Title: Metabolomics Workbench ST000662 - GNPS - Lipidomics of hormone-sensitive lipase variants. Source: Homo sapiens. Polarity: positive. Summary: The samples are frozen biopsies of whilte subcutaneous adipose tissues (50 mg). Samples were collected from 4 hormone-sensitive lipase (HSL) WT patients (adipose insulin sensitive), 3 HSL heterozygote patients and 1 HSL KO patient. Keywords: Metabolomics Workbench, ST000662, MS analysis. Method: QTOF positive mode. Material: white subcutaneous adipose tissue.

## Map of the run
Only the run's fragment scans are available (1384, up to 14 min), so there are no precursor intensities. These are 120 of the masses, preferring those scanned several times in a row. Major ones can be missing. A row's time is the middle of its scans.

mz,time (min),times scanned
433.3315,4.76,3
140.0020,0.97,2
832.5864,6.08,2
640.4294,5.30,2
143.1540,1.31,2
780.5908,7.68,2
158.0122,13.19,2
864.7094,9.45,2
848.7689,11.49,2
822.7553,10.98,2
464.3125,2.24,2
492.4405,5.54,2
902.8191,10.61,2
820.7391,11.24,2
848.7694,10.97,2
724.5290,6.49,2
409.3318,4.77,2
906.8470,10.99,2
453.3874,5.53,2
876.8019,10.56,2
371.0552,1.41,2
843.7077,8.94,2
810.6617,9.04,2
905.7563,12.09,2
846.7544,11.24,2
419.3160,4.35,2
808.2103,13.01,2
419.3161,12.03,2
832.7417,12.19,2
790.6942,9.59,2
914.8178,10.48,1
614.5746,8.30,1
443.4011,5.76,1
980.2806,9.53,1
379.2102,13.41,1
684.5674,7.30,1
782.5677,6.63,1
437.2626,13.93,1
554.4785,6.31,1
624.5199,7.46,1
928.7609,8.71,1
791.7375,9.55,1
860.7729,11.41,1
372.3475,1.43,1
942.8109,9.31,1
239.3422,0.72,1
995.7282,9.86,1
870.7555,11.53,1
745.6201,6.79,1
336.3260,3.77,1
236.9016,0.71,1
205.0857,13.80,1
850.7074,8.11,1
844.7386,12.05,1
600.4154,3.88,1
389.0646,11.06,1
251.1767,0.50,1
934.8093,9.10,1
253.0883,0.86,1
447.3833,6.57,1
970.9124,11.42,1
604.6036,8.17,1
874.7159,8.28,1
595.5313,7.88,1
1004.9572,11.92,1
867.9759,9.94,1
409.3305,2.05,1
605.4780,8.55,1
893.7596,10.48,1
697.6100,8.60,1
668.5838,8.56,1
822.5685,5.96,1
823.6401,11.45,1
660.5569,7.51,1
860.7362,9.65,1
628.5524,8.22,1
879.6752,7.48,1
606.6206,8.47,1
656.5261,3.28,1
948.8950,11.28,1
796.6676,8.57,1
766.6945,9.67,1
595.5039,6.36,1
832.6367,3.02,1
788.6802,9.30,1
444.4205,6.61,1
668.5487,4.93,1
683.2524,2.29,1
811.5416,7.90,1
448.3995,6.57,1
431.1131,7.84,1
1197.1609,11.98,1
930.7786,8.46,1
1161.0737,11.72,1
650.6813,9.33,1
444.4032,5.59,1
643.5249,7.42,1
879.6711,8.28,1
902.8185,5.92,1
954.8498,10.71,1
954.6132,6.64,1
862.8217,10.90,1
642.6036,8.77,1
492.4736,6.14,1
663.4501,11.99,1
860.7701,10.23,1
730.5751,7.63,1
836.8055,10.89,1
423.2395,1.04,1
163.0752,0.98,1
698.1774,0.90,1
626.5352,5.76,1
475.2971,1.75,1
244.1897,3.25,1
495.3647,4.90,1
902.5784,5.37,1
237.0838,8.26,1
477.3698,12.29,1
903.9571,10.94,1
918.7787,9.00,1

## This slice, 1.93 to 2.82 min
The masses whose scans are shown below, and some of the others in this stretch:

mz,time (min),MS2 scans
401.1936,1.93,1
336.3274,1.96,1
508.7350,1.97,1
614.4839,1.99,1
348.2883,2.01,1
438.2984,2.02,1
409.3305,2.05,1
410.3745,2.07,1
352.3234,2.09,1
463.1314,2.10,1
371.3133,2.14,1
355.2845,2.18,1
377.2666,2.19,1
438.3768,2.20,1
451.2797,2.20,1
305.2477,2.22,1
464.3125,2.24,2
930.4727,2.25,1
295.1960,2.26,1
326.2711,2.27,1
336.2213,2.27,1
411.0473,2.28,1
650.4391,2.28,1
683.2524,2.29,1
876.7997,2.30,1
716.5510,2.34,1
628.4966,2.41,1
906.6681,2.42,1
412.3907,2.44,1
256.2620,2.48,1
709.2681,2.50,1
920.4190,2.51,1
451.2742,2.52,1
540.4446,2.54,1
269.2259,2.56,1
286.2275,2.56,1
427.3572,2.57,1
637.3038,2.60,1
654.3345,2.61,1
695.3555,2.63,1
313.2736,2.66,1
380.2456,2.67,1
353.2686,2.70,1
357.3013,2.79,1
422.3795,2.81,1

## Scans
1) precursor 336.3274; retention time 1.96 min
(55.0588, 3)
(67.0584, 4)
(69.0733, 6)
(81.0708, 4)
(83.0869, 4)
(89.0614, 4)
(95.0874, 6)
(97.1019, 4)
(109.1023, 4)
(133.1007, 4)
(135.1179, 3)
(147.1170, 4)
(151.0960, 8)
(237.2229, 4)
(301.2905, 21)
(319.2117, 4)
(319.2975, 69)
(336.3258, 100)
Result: Ion formula probably C22H42NO+.
Peak assignments: 81.0708 C6H9+; 97.1019 C7H13+; 109.1023 C8H13+; 133.1007 C10H13+; 135.1179 C10H15+; 147.1170 C11H15+; 237.2229 C16H29O+ loss of C6H13N; 301.2905 C22H37+ loss of H2O + NH3; 319.2975 C22H39O+ loss of NH3; 336.3258 C22H42NO+ precursor

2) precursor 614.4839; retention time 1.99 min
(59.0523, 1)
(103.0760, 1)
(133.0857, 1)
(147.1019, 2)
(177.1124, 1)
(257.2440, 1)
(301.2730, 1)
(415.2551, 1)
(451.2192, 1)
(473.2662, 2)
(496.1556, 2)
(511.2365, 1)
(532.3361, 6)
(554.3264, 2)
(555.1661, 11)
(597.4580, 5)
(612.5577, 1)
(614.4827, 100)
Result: Losses from the precursor: NH3 to 597.4580. By mass alone: 103.0760 C5H11O2+.

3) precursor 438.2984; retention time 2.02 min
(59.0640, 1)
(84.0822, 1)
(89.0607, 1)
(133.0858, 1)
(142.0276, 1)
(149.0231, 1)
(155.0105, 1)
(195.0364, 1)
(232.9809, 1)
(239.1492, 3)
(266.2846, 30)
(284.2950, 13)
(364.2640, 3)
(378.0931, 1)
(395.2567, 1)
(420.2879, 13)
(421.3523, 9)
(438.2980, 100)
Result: Level 3: C21H44NO6P | [M+H]+ | LPE O-16:1 or isomer.
Peak assignments: 142.0276 C2H9NO4P+; 155.0105 C3H8O5P+; 266.2846 C18H36N+; 284.2950 C18H38NO+; 420.2879 C21H43NO5P+ loss of H2O; 438.2980 C21H45NO6P+ precursor

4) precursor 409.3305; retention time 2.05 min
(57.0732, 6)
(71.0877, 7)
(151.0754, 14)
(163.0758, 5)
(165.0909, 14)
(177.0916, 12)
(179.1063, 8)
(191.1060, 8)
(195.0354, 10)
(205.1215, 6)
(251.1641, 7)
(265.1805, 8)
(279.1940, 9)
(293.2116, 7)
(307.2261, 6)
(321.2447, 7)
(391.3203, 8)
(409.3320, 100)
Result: Level 4: C25H45O4+.
Peak assignments: 151.0754 C9H11O2+; 163.0758 C10H11O2+; 165.0909 C10H13O2+; 177.0916 C11H13O2+; 179.1063 C11H15O2+; 191.1060 C12H15O2+; 205.1215 C13H17O2+; 251.1641 C15H23O3+; 265.1805 C16H25O3+; 279.1940 C17H27O3+; 293.2116 C18H29O3+; 307.2261 C19H31O3+; 321.2447 C20H33O3+ loss of C5H12O; 391.3203 C25H43O3+ loss of H2O; 409.3320 C25H45O4+ precursor

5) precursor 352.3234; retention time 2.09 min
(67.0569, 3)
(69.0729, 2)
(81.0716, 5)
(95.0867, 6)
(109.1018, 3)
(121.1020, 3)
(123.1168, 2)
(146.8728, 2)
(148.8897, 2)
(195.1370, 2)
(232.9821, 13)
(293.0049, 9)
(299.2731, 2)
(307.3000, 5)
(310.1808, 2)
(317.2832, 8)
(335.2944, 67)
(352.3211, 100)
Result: Composition C22H42NO2+; not identified further.
Peak assignments: 95.0867 C7H11+; 109.1018 C8H13+; 307.3000 C21H39O+ loss of CH3NO; 317.2832 C22H37O+ loss of H2O + NH3; 335.2944 C22H39O2+ loss of NH3; 352.3211 C22H42NO2+ precursor

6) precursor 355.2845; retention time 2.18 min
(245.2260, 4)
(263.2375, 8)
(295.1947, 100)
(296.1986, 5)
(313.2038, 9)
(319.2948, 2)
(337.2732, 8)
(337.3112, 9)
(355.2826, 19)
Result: Composition C21H39O4+; not identified further. This scan alone may not settle the call. Some main peaks are unassigned, so the spectrum may be mixed.

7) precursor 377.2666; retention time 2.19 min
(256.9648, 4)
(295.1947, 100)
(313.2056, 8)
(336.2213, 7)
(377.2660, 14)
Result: Composition C21H38NaO4+; not identified further. This ion alone may not settle the call. Some main peaks are unassigned, so the spectrum may be mixed.

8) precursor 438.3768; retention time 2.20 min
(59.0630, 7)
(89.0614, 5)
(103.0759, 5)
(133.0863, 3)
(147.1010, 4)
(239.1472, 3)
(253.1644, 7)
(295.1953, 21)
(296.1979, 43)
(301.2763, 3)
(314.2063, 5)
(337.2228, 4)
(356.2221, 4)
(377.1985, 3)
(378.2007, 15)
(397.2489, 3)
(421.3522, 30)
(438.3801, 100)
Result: Ion formula probably C23H52NO6+. This scan alone may not settle the call.

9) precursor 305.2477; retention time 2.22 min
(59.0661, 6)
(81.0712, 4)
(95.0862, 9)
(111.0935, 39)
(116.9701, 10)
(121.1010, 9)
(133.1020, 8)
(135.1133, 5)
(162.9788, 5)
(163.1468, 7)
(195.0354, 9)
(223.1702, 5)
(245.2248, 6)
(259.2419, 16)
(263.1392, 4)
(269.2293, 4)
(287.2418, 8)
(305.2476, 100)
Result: Composition C20H33O2+; not identified further.

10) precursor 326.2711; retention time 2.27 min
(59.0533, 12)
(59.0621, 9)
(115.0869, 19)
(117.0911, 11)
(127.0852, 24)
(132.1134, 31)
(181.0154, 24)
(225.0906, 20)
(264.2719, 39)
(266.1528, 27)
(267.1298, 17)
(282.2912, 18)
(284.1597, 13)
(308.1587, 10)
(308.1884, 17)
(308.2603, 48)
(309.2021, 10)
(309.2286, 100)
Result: Losses from the precursor: H2O to 308.2603. By mass alone: 115.0869 C5H11N2O+.

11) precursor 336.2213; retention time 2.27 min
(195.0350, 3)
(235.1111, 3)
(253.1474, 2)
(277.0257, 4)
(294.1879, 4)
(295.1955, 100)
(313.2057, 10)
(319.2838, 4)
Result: Candidate ion formulas, none certain: C16H34NO4S+, score 0.12.

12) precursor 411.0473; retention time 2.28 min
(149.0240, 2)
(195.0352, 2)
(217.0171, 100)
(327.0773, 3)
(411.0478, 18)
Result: Candidate ion formulas, none certain: C20H15N2O4S2+, score 0.11.

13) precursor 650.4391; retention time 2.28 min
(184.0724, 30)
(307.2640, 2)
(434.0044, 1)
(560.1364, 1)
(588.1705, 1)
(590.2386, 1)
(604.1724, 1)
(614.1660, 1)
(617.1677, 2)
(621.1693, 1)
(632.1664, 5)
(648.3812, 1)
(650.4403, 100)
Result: Likely the lipid PC 25:1;O (C33H64NO9P, [M+H]+).
Peak assignments: 184.0724 C5H15NO4P+; 307.2640 C20H35O2+; 650.4403 C33H65NO9P+ precursor

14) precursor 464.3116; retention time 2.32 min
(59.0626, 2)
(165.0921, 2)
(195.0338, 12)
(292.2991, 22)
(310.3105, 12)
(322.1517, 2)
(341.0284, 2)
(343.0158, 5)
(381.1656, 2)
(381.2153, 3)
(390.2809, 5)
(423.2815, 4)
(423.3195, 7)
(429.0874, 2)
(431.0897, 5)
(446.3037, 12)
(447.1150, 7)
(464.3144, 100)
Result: A weak lead: LPE O-18:2, C23H46NO6P, [M+H]+.

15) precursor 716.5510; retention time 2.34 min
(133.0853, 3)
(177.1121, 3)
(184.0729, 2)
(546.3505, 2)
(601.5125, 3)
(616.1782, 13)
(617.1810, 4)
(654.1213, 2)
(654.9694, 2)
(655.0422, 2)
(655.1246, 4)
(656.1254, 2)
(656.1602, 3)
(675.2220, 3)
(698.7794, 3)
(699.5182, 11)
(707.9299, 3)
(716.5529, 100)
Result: Ion formula probably C36H78NO12+. The call may need more than this one scan.

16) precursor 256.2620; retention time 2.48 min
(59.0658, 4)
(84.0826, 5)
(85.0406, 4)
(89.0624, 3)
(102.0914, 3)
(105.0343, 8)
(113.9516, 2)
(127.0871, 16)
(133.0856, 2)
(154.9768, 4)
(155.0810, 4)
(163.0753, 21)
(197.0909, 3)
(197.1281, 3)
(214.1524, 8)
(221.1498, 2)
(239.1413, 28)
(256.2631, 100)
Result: Ion formula probably C16H34NO+. The call may need more than this one scan.

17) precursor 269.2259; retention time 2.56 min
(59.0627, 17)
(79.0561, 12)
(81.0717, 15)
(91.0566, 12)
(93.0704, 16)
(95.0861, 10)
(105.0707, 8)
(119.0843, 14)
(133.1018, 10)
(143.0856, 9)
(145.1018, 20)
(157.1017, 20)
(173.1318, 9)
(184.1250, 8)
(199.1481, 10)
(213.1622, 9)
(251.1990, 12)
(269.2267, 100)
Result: Ion formula probably C20H29+.

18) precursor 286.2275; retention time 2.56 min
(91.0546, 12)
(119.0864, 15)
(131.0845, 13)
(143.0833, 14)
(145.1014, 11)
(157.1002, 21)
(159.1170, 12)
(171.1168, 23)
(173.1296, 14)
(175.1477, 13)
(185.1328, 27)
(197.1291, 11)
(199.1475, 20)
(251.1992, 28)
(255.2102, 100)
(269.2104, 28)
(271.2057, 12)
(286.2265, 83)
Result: By mass alone: 171.1168 C13H15+, 159.1170 C12H15+, 145.1014 C11H13+, 119.0864 C9H11+, 91.0546 C7H7+.

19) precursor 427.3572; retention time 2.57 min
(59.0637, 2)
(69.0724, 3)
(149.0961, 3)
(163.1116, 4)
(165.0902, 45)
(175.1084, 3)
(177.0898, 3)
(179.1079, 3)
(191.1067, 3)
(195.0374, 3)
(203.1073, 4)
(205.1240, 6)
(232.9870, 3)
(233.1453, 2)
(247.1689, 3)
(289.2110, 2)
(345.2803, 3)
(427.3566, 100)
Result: Composition C29H47O2+; not identified further.
Peak assignments: 149.0961 C10H13O+; 163.1116 C11H15O+; 165.0902 C10H13O2+; 179.1079 C11H15O2+; 191.1067 C12H15O2+; 203.1073 C13H15O2+; 205.1240 C13H17O2+; 247.1689 C16H23O2+; 345.2803 C23H37O2+ loss of C6H10; 427.3566 C29H47O2+ precursor
Ranked candidates for C29H46O2 [M+H]+: 0.43 CC(C)=CCCC(C)=CCCC(C)CCCC1(C)CCc2c(C)c(O)c(C)c(C)c2O1; 0.05 C=CC(C(C)CCC=C(C)CCCC(C)C)C1(C)CCc2c(C)c(O)c(C)c(C)c2O1; 0.03 CC(C)=CCCC(C)=CCCC(C)=CCCC(C)CCc1c(C)c(O)c(C)c(C)c1O; 0.49 not listed

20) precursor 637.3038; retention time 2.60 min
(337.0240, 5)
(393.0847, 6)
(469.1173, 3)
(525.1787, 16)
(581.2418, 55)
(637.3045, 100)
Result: Ion formula probably C33H51O8P2+. This ion alone may not settle the call.
Peak assignments: 393.0847 C15H23O8P2+; 469.1173 C21H27O8P2+; 525.1787 C25H35O8P2+; 581.2418 C29H43O8P2+ loss of C4H8; 637.3045 C33H51O8P2+ precursor

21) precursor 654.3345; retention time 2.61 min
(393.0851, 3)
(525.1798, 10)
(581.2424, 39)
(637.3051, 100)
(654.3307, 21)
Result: [M+NH4]+ of C33H50O8P2; best candidate, uncertain: CC(C)(C)c1ccc(OP2(=O)OCC3(CO2)COP(=O)(Oc2ccc(C(C)(C)C)cc2C(C)(C)C)OC3)c(C(C)(C)C)c1. This scan alone may not settle the call.
Peak assignments: 525.1798 C25H35O8P2+; 581.2424 C29H43O8P2+ loss of C4H11N; 637.3051 C33H51O8P2+ loss of NH3; 654.3307 C33H54NO8P2+ precursor
Ranked candidates for C33H50O8P2 [M+NH4]+: 0.55 CC(C)(C)c1ccc(OP2(=O)OCC3(CO2)COP(=O)(Oc2ccc(C(C)(C)C)cc2C(C)(C)C)OC3)c(C(C)(C)C)c1; 0.45 not listed

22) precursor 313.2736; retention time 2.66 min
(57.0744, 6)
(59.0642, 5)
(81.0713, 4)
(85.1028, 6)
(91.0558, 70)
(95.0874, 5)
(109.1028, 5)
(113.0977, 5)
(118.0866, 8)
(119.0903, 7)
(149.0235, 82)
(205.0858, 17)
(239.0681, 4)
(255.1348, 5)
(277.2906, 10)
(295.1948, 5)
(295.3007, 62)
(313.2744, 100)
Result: Ion formula probably C19H37O3+.

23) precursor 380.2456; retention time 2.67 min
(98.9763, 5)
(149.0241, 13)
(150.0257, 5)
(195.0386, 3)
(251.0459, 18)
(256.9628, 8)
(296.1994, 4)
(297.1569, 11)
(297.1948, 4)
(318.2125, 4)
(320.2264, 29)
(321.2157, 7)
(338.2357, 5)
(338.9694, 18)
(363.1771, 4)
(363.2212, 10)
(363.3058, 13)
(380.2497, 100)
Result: Losses from the precursor: NH3 to 363.2212, C2H2O to 338.2357, C2H4O2 to 320.2264.

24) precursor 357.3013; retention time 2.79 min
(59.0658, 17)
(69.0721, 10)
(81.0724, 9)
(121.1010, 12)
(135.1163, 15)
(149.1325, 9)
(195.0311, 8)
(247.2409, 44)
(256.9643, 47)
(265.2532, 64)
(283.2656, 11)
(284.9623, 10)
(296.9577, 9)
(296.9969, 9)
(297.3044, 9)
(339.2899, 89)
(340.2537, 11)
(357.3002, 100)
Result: [M+H]+ of MG 18:1, C21H40O4. This scan alone may not settle the call.
Peak assignments: 121.1010 C9H13+; 135.1163 C10H15+; 149.1325 C11H17+; 247.2409 C18H31+; 265.2532 C18H33O+ loss of C3H8O3; 283.2656 C18H35O2+ loss of C3H6O2; 339.2899 C21H39O3+ loss of H2O; 357.3002 C21H41O4+ precursor

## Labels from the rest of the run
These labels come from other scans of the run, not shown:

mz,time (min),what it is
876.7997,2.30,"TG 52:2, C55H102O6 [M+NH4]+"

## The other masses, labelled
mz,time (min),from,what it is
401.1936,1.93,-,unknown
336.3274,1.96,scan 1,tentatively C22H42NO+
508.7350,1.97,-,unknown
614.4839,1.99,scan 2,unknown
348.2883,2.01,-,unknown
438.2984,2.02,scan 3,"tentatively LPE O-16:1 or an isomer, C21H44NO6P [M+H]+"
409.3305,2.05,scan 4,C25H45O4+
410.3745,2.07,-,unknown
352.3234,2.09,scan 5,C22H42NO2+
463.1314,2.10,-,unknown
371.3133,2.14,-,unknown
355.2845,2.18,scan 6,probably C21H39O4+ (the spectrum may be mixed)
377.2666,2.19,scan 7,probably C21H38NaO4+ (the spectrum may be mixed)
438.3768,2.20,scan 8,tentatively C23H52NO6+
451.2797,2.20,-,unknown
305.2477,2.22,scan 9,probably C20H33O2+
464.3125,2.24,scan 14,"tentatively LPE O-18:2, C23H46NO6P [M+H]+"
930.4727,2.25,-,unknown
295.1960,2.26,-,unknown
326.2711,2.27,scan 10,unknown
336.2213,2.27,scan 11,unknown
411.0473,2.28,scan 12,unknown
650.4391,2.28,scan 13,"likely PC 25:1;O, C33H64NO9P [M+H]+"
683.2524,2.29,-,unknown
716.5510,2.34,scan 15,tentatively C36H78NO12+
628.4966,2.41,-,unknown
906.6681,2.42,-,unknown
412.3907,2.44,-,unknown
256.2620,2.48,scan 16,tentatively C16H34NO+
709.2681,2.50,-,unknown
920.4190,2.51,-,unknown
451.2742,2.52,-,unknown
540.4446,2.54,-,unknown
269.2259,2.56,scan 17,tentatively C20H29+
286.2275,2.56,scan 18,unknown
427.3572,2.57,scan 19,C29H47O2+
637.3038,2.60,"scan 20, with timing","probably [M+H]+ of the molecule that gives 654.3345 (C33H50O8P2), usually a lab contaminant"
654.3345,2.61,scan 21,"tentatively CC(C)(C)c1ccc(OP2(=O)OCC3(CO2)COP(=O)(Oc2ccc(C(C)(C)C)cc2C(C)(C)C)OC3)c(C(C)(C)C)c1, C33H50O8P2 [M+NH4]+, usually a lab contaminant"
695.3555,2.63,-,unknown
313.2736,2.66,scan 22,tentatively C19H37O3+
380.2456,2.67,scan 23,unknown
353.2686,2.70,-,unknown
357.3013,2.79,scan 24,"likely MG 18:1, C21H40O4 [M+H]+"
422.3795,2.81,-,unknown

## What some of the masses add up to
- At 2.61 min, 2 masses probably come from one molecule, tentatively CC(C)(C)c1ccc(OP2(=O)OCC3(CO2)COP(=O)(Oc2ccc(C(C)(C)C)cc2C(C)(C)C)OC3)c(C(C)(C)C)c1 (C33H50O8P2), usually a lab contaminant: 654.3345 [M+NH4]+ and 637.3038 [M+H]+.